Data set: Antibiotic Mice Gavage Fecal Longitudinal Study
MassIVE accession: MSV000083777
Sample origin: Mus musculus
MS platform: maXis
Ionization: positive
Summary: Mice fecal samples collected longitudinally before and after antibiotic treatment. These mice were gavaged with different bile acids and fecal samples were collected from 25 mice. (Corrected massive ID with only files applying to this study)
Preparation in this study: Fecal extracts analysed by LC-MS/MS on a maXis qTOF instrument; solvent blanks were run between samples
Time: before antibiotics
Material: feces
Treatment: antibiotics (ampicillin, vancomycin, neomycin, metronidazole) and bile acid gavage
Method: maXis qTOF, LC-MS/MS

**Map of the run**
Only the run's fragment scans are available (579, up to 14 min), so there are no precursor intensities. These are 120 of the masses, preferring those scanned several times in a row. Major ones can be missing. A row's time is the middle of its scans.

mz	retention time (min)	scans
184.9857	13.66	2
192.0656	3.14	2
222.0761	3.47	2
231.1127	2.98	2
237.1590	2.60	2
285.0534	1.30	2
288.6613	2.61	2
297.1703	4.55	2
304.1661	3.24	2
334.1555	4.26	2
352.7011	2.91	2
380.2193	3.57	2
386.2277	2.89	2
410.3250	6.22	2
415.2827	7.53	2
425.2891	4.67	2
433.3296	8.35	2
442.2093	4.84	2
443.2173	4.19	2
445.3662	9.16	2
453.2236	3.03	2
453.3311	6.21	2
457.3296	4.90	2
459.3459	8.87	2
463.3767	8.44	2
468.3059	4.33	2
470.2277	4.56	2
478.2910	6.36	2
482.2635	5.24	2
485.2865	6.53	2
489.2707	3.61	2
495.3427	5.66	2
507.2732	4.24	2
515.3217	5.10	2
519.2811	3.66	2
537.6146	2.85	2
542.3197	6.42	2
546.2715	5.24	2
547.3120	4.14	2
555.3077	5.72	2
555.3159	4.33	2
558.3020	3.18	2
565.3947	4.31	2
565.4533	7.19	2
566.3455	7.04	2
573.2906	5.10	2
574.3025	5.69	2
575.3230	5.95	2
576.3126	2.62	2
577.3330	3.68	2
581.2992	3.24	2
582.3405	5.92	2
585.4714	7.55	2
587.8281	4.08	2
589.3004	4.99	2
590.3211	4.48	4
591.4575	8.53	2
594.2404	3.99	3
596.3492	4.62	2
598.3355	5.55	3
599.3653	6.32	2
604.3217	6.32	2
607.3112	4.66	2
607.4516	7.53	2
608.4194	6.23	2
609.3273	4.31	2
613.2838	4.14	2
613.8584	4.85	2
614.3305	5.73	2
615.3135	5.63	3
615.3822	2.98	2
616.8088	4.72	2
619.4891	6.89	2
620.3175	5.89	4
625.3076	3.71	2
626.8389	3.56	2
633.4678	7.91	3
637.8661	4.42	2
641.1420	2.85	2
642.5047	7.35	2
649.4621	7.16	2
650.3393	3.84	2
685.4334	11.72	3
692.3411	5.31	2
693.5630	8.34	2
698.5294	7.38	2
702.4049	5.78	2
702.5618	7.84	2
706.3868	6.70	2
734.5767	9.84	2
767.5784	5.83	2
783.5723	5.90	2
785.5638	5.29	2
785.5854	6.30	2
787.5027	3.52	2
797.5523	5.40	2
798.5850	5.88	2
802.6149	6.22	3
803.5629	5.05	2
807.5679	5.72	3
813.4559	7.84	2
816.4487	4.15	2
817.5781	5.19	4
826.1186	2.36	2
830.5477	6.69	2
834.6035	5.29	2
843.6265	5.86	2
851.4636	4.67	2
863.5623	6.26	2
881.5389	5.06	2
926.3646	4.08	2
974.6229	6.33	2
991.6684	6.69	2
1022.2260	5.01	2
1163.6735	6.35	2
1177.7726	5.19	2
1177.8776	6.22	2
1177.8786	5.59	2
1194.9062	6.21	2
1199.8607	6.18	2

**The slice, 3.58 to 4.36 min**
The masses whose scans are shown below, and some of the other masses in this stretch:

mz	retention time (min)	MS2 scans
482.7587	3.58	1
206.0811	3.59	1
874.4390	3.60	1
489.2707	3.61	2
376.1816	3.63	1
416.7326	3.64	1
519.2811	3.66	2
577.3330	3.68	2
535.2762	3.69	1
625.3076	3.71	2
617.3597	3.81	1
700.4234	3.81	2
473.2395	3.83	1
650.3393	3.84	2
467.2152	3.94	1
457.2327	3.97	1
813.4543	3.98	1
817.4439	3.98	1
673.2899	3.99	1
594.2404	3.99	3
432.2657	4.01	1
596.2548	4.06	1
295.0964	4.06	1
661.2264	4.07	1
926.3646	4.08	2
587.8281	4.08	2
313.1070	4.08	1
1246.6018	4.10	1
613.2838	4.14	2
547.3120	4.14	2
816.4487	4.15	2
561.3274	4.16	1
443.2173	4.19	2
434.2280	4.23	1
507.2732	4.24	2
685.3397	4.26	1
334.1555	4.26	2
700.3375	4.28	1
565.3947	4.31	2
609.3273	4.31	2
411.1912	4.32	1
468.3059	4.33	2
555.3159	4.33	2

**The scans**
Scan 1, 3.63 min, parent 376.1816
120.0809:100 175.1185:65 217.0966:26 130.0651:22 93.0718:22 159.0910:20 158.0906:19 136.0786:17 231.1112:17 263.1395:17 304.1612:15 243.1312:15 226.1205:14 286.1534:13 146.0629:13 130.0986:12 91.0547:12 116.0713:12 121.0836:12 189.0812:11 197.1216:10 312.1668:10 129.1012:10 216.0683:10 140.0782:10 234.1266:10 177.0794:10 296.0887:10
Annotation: Losses from the precursor: CH2O2 + H2O to 312.1668. Fragments with one fitting formula: 159.0910 C10H11N2+, 130.0651 C9H8N+, 120.0809 C8H10N+, 116.0713 C5H10NO2+, 91.0547 C7H7+. Commonly read as 159.0910 (tryptophan immonium), 130.0651 (indole methylene), 120.0809 (phenylalanine immonium), though other structures fit. No formula scored well. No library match.

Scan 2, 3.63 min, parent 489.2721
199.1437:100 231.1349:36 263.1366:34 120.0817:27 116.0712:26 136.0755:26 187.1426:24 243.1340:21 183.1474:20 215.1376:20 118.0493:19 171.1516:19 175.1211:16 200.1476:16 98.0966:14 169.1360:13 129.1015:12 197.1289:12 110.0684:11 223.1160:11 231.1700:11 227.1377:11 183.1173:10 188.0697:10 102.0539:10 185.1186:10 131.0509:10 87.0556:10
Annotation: Likely formula C25H36N4O6 ([M+H]+, ion C25H37N4O6+). This scan alone may not settle the call.
Peak formulas, by exact mass:
243.1340 C11H19N2O4+
231.1700 C11H23N2O3+
231.1349 C10H19N2O4+
227.1377 C11H19N2O3+
215.1376 C10H19N2O3+
199.1437 C10H19N2O2+
197.1289 C10H17N2O2+
188.0697 C11H10NO2+
187.1426 C9H19N2O2+
185.1186 C13H15N+•
183.1173 C14H15+
136.0755 C8H10NO+
129.1015 C6H13N2O+
118.0493 C4H8NO3+
116.0712 C5H10NO2+
102.0539 C4H8NO2+
98.0966 C6H12N+
87.0556 C3H7N2O+

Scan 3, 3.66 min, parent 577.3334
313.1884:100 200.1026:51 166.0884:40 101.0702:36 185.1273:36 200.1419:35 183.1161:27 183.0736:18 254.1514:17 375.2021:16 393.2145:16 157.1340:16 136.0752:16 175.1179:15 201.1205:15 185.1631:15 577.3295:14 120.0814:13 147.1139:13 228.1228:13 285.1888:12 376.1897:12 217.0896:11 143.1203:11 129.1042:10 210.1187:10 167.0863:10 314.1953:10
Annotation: Tentative composition C28H45N6O7+.
Peak formulas, by exact mass:
577.3295 precursor
376.1897 C21H28O6+•
375.2021 C19H27N4O4+
285.1888 C8H25N6O5+
210.1187 C5H16N5O4+
200.1419 C14H18N+
200.1026 C8H14N3O3+
185.1273 C9H17N2O2+
183.1161 C14H15+
175.1179 C6H15N4O2+
167.0863 C13H11+
157.1340 C8H17N2O+
136.0752 C8H10NO+
120.0814 C8H10N+
101.0702 C4H9N2O+
Chance of each structure for C28H44N6O7 [M+H]+:
CCC(C)C(N)C(=O)NC(C)C(=O)NC(CCC(N)=O)C(=O)NC(C(=O)NC(Cc1ccccc1)C(=O)O)C(C)C (in silico), p=0.11
not listed, p=0.89

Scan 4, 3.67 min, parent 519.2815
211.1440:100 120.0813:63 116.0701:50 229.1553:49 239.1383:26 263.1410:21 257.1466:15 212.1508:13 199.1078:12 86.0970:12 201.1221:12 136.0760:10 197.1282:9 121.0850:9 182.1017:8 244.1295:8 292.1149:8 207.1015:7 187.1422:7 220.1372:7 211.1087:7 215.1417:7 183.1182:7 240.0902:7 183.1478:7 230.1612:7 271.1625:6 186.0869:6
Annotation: Likely formula C26H38N4O7 ([M+H]+, ion C26H39N4O7+).
Peak formulas, by exact mass:
292.1149 C10H18N3O7+
271.1625 C8H23N4O6+
257.1466 C7H21N4O6+
244.1295 C10H18N3O4+
239.1383 C12H19N2O3+
229.1553 C11H21N2O3+
215.1417 C15H19O+
211.1440 C11H19N2O2+
211.1087 C10H15N2O3+
207.1015 C12H15O3+
201.1221 C9H17N2O3+
199.1078 C9H15N2O3+
197.1282 C10H17N2O2+
186.0869 C7H12N3O3+
183.1478 C10H19N2O+
182.1017 C6H16NO5+
136.0760 C8H10NO+
120.0813 C8H10N+
116.0701 C5H10NO2+
86.0970 C5H12N+

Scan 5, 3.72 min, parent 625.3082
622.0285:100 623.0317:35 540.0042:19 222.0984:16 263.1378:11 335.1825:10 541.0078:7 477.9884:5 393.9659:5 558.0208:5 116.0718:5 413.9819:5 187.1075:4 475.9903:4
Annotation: Likely formula C29H44N4O11 ([M+H]+, ion C29H45N4O11+). Some main peaks are unassigned, so the spectrum may be mixed.

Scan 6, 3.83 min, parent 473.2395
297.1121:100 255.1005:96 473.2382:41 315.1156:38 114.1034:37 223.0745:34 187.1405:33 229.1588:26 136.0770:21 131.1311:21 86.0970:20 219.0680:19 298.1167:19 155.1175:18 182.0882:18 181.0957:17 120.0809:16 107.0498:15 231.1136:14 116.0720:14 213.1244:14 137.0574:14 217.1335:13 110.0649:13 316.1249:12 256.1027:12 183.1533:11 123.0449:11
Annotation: Tentative composition C24H33N4O6+. Another ion of the same compound would help confirm this.
Peak formulas, by exact mass:
473.2382 precursor
297.1121 C18H17O4+
255.1005 C16H15O3+
231.1136 C13H15N2O2+
229.1588 C16H21O+
223.0745 C15H11O2+
219.0680 C15H9NO+•
217.1335 C13H17N2O+
213.1244 C10H17N2O3+
155.1175 C8H15N2O+
137.0574 C6H7N3O+•
123.0449 C7H7O2+
120.0809 C8H10N+
107.0498 C7H7O+
86.0970 C5H12N+

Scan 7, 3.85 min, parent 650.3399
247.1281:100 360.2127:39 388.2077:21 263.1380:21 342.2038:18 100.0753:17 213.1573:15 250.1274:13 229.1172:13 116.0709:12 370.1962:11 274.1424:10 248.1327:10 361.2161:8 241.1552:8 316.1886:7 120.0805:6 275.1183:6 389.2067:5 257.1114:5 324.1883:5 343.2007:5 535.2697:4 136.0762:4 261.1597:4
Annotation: Likely formula C31H47N5O10 ([M+H]+, ion C31H48N5O10+).
Peak formulas, by exact mass:
389.2067 C21H29N2O5+
388.2077 C17H30N3O7+
370.1962 C17H28N3O6+
360.2127 C16H30N3O6+
343.2007 C20H27N2O3+
324.1883 C11H26N5O6+
274.1424 C16H20NO3+
263.1380 C14H19N2O3+
261.1597 C15H21N2O2+
250.1274 C10H20NO6+
247.1281 C10H19N2O5+
241.1552 C12H21N2O3+
229.1172 C10H17N2O4+
136.0762 C8H10NO+
120.0805 C8H10N+
116.0709 C5H10NO2+
100.0753 C5H10NO+

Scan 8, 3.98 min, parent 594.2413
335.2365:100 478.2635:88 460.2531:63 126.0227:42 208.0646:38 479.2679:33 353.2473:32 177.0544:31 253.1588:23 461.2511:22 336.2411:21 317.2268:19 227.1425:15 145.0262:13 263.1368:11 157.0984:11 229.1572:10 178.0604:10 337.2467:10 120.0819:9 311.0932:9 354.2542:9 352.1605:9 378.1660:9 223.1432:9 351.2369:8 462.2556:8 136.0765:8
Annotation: Likely formula C26H43NO10S2 ([M+H]+, ion C26H44NO10S2+). Likely class: Steroids and steroid derivatives.
Peak formulas, by exact mass:
353.2473 C24H33O2+
335.2365 C24H31O+
317.2268 C24H29+
253.1588 C18H21O+
229.1572 C16H21O+
227.1425 C16H19O+
208.0646 C7H14NO4S+
177.0544 C10H9O3+
136.0765 C8H10NO+
126.0227 C2H8NO3S+
Chance of each structure for C26H43NO10S2 [M+H]+:
CC(CCC(=O)NCCS(=O)(=O)O)C1CCC2C3C(=O)CC4CC(OS(=O)(=O)O)CCC4(C)C3CC(O)C12C (in silico), p=0.04
CC(CCC(=O)NCCS(=O)(=O)O)C1CCC2C3C(OS(=O)(=O)O)CC4CC(=O)CCC4(C)C3CC(O)C12C (in silico), p=0.03
CC(CCC(=O)NCCS(=O)(=O)O)C1CCC2C3C(O)CC4CC(=O)CCC4(C)C3CC(OS(=O)(=O)O)C12C (in silico), p=0.03
not listed, p=0.90

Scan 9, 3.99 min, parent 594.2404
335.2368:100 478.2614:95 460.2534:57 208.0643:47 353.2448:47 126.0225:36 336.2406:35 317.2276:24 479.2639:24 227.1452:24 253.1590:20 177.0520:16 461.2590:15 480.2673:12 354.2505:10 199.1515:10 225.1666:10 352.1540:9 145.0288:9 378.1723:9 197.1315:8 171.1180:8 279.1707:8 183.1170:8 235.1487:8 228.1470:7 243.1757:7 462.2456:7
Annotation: Likely formula C26H43NO10S2 ([M+H]+, ion C26H44NO10S2+). Likely class: Steroids and steroid derivatives.
Peak formulas, by exact mass:
478.2614 C22H40NO10+
378.1723 C20H28NO4S+
353.2448 C24H33O2+
335.2368 C24H31O+
253.1590 C18H21O+
235.1487 C18H19+
227.1452 C13H23OS+
225.1666 C14H25S+
208.0643 C7H14NO4S+
199.1515 C12H23S+
197.1315 C15H17+
183.1170 C14H15+
145.0288 C9H5O2+
126.0225 C2H8NO3S+
Chance of each structure for C26H43NO10S2 [M+H]+:
CC(CCC(=O)NCCS(=O)(=O)O)C1CCC2C3C(OS(=O)(=O)O)CC4CC(=O)CCC4(C)C3CC(O)C12C (in silico), p=0.10
CC(CCC(=O)NCCS(=O)(=O)O)C1CCC2C3C(=O)CC4CC(OS(=O)(=O)O)CCC4(C)C3CC(O)C12C (in silico), p=0.04
CC(CCC(=O)NCCS(=O)(=O)O)C1CCC2C3C(O)CC4CC(=O)CCC4(C)C3CC(OS(=O)(=O)O)C12C (in silico), p=0.03
not listed, p=0.83

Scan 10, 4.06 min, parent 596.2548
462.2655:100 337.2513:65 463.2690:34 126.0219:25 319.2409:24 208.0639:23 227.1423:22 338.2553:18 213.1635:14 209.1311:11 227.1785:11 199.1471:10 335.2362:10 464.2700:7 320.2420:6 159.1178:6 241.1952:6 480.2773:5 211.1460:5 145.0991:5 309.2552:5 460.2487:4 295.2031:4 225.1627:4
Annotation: Tentatively 3-Sulfocholyltaurine, CC(CCC(=O)NCCS(=O)(=O)O)C1CCC2C3C(O)CC4CC(OS(=O)(=O)O)CCC4(C)C3CC(O)C12C or a related isomer (C26H45NO10S2, [M+H]+).
Peak formulas, by exact mass:
480.2773 C22H42NO10+
337.2513 C24H33O+
335.2362 C24H31O+
319.2409 C24H31+
241.1952 C18H25+
227.1785 C17H23+
227.1423 C16H19O+
225.1627 C17H21+
213.1635 C16H21+
209.1311 C16H17+
208.0639 C7H14NO4S+
199.1471 C15H19+
126.0219 C2H8NO3S+
Chance of each structure for C26H45NO10S2 [M+H]+:
3-Sulfocholyltaurine, CC(CCC(=O)NCCS(=O)(=O)O)C1CCC2C3C(O)CC4CC(OS(=O)(=O)O)CCC4(C)C3CC(O)C12C, p=0.40
CC(CCC(=O)NCCS(=O)(=O)O)C1CCC2C3C(OS(=O)(=O)O)CC4CC(O)CCC4(C)C3CC(O)C12C, p=0.13
CC(CCC(=O)NCCS(=O)(=O)O)C1CCC2C3C(OS(=O)(=O)O)C(O)C4CC(O)CCC4(C)C3CCC12C, p=0.06
not listed, p=0.41

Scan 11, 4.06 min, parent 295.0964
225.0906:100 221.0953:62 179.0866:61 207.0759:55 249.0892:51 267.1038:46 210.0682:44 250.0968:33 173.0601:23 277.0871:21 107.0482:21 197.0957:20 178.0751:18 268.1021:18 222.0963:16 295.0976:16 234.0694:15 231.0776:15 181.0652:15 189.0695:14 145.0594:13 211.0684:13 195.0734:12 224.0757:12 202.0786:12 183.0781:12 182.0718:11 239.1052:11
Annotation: Ion formula C18H15O4+; adduct and structure open.
Peak formulas, by exact mass:
295.0976 precursor
277.0871 C18H13O3+
250.0968 C17H14O2+•
249.0892 C17H13O2+
239.1052 C16H15O2+
225.0906 C15H13O2+
221.0953 C16H13O+
210.0682 C14H10O2+•
202.0786 C16H10+•
197.0957 C14H13O+
189.0695 C15H9+
182.0718 C13H10O+•
181.0652 C13H9O+
173.0601 C11H9O2+
107.0482 C7H7O+

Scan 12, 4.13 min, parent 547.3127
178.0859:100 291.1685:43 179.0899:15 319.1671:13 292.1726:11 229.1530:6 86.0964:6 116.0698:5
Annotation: Likely formula C28H42N4O7 ([M+H]+, ion C28H43N4O7+).
Peak formulas, by exact mass:
291.1685 C16H23N2O3+
229.1530 C11H21N2O3+
178.0859 C10H12NO2+
116.0698 C5H10NO2+
86.0964 C5H12N+

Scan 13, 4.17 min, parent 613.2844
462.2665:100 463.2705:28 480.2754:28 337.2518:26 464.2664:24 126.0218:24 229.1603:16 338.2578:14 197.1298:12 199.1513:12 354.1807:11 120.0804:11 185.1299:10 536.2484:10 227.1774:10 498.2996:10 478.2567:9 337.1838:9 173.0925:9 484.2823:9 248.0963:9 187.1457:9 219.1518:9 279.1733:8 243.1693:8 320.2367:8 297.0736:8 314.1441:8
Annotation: Elutes with scan 10, and together they fit one molecule, C26H45NO10S2, as [M+H]+ there and [M+NH4]+ here. Tentatively 3-Sulfocholyltaurine, CC(CCC(=O)NCCS(=O)(=O)O)C1CCC2C3C(O)CC4CC(OS(=O)(=O)O)CCC4(C)C3CC(O)C12C or a related isomer (C26H45NO10S2, [M+NH4]+). This scan alone may not settle the call.
Peak formulas, by exact mass:
536.2484 C24H42NO10S+
462.2665 C22H40NO9+
320.2367 C23H30N+
248.0963 C10H18NO4S+
243.1693 C12H23N2O3+
229.1603 C13H25OS+
219.1518 C10H23N2OS+
199.1513 C12H23S+
173.0925 C7H13N2O3+
126.0218 C2H8NO3S+
120.0804 C8H10N+
Chance of each structure for C26H45NO10S2 [M+NH4]+:
3-Sulfocholyltaurine, CC(CCC(=O)NCCS(=O)(=O)O)C1CCC2C3C(O)CC4CC(OS(=O)(=O)O)CCC4(C)C3CC(O)C12C, p=0.22
CC(CCC(=O)NCCS(=O)(=O)O)C1CCC2C3C(OS(=O)(=O)O)CC4CC(O)CCC4(C)C3CC(O)C12C, p=0.11
not listed, p=0.67

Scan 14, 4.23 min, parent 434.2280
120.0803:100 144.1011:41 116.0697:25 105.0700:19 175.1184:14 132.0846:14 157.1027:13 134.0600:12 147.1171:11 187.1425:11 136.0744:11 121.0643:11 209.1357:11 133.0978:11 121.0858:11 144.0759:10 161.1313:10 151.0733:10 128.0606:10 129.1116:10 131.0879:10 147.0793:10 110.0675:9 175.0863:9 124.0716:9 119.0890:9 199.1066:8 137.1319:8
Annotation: Fragments with one fitting formula: 147.1171 C11H15+, 144.0759 C5H10N3O2+, 137.1319 C10H17+, 120.0803 C8H10N+, 116.0697 C5H10NO2+, 105.0700 C8H9+. Commonly read as 120.0803 (phenylalanine immonium), though other structures fit. No formula scored well. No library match.

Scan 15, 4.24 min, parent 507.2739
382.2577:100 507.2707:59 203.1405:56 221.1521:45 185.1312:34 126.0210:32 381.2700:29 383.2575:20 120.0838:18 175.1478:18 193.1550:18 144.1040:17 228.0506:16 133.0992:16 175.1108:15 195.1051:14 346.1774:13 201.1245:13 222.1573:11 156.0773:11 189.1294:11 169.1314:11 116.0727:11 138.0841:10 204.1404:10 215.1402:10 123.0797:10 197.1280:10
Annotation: No formula scored well. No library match.

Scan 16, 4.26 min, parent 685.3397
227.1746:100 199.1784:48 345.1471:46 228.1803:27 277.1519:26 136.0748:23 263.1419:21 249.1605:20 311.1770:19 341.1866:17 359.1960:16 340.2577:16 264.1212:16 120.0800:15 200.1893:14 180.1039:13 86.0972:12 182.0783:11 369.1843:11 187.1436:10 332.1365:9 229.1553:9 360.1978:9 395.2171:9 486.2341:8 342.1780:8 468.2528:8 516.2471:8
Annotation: Level 4: C37H42F2N8O3 | [M+H]+.
Peak formulas, by exact mass:
342.1780 C20H22F2N3+
187.1436 C9H19N2O2+
180.1039 C7H15FNO3+
120.0800 C8H10N+
86.0972 C5H12N+

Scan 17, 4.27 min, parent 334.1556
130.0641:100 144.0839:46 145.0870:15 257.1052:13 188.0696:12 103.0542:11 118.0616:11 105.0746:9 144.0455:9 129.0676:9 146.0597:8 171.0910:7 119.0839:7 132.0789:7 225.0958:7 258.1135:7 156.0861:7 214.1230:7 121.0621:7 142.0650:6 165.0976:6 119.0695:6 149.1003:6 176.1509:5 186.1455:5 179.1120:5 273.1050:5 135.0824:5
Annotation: Likely formula C20H19N3O2 ([M+H]+, ion C20H20N3O2+).
Peak formulas, by exact mass:
214.1230 C14H16NO+
188.0696 C11H10NO2+
171.0910 C11H11N2+
146.0597 C9H8NO+
142.0650 C10H8N+
130.0641 C9H8N+
118.0616 C3H8N3O2+
103.0542 C8H7+
Chance of each structure for C20H19N3O2 [M+H]+:
NC(Cc1c(Cc2c[nH]c3ccccc23)[nH]c2ccccc12)C(=O)O, p=0.14
O=C(O)C(Cc1c[nH]c2ccccc12)NCc1c[nH]c2ccccc12, p=0.04
not listed, p=0.82

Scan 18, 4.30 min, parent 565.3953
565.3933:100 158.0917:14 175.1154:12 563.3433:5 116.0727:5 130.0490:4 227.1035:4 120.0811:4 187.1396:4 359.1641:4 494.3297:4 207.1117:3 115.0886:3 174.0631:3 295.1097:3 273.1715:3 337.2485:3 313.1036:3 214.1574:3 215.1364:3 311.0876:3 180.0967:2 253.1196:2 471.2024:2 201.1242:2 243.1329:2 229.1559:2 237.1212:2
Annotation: Tentative composition C30H53N4O6+.

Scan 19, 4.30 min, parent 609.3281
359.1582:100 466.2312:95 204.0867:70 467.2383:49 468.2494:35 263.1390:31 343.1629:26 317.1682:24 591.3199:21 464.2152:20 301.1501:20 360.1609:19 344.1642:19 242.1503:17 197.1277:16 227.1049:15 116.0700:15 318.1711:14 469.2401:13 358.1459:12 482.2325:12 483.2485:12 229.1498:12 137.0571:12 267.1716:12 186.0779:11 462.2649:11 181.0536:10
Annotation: Losses from the precursor: H2O to 591.3199. Fragments with one fitting formula: 116.0700 C5H10NO2+. Candidate ion formulas, none certain: C33H45N4O7+, score 0.10. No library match.

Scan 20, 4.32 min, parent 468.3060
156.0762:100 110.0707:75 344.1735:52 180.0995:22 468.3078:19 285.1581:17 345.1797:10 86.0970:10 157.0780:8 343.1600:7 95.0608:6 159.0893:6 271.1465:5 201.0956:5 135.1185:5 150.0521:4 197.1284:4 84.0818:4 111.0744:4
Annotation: Likely formula C24H41N3O6 ([M+H]+, ion C24H42N3O6+).
Peak formulas, by exact mass:
468.3078 precursor
285.1581 C14H23NO5+•
197.1284 C10H17N2O2+
156.0762 C6H10N3O2+
110.0707 C5H8N3+
95.0608 C5H7N2+
86.0970 C5H12N+

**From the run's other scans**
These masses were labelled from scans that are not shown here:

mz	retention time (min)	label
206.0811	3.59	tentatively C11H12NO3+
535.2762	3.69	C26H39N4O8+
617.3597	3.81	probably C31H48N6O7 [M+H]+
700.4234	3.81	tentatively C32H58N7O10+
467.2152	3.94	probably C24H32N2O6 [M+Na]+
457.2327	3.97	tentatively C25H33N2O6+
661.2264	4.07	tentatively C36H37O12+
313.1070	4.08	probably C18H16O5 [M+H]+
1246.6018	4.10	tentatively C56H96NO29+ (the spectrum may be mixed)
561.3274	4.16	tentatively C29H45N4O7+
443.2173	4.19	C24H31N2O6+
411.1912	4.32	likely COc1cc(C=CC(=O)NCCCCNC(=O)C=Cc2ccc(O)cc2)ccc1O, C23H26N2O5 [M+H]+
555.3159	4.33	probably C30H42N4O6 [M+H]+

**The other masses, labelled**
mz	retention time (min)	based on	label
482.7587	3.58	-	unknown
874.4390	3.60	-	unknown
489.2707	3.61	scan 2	probably C25H36N4O6 [M+H]+
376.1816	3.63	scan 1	unknown
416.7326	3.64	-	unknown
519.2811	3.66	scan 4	probably C26H38N4O7 [M+H]+
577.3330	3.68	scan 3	tentatively C28H45N6O7+
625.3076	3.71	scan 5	probably C29H44N4O11 [M+H]+ (the spectrum may be mixed)
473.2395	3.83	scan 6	tentatively C24H33N4O6+
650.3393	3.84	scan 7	probably C31H47N5O10 [M+H]+
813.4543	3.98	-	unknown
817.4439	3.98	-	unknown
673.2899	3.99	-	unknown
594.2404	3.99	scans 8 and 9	probably C26H43NO10S2 [M+H]+
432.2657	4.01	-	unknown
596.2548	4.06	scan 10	tentatively 3-Sulfocholyltaurine or an isomer, C26H45NO10S2 [M+H]+
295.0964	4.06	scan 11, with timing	probably [M+H-H2O]+ of the molecule that gives 313.1070 (C18H16O5)
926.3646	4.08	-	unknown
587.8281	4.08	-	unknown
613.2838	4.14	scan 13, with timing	probably [M+NH4]+ of the molecule that gives 596.2548 (tentatively 3-Sulfocholyltaurine or an isomer)
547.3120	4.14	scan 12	probably C28H42N4O7 [M+H]+
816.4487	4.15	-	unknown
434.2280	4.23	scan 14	unknown
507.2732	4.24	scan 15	unknown
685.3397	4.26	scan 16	probably C37H42F2N8O3 [M+H]+
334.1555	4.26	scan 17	probably C20H19N3O2 [M+H]+
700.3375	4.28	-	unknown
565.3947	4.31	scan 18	tentatively C30H53N4O6+
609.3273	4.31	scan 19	unknown
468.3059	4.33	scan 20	probably C24H41N3O6 [M+H]+

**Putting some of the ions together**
- At 4.06 min, 2 masses probably come from one molecule, tentatively 3-Sulfocholyltaurine or an isomer (C26H45NO10S2): 596.2548 [M+H]+ and 613.2838 [M+NH4]+.
- At 4.08 min, 2 masses probably come from one molecule, C18H16O5: 313.1070 [M+H]+ and 295.0964 [M+H-H2O]+.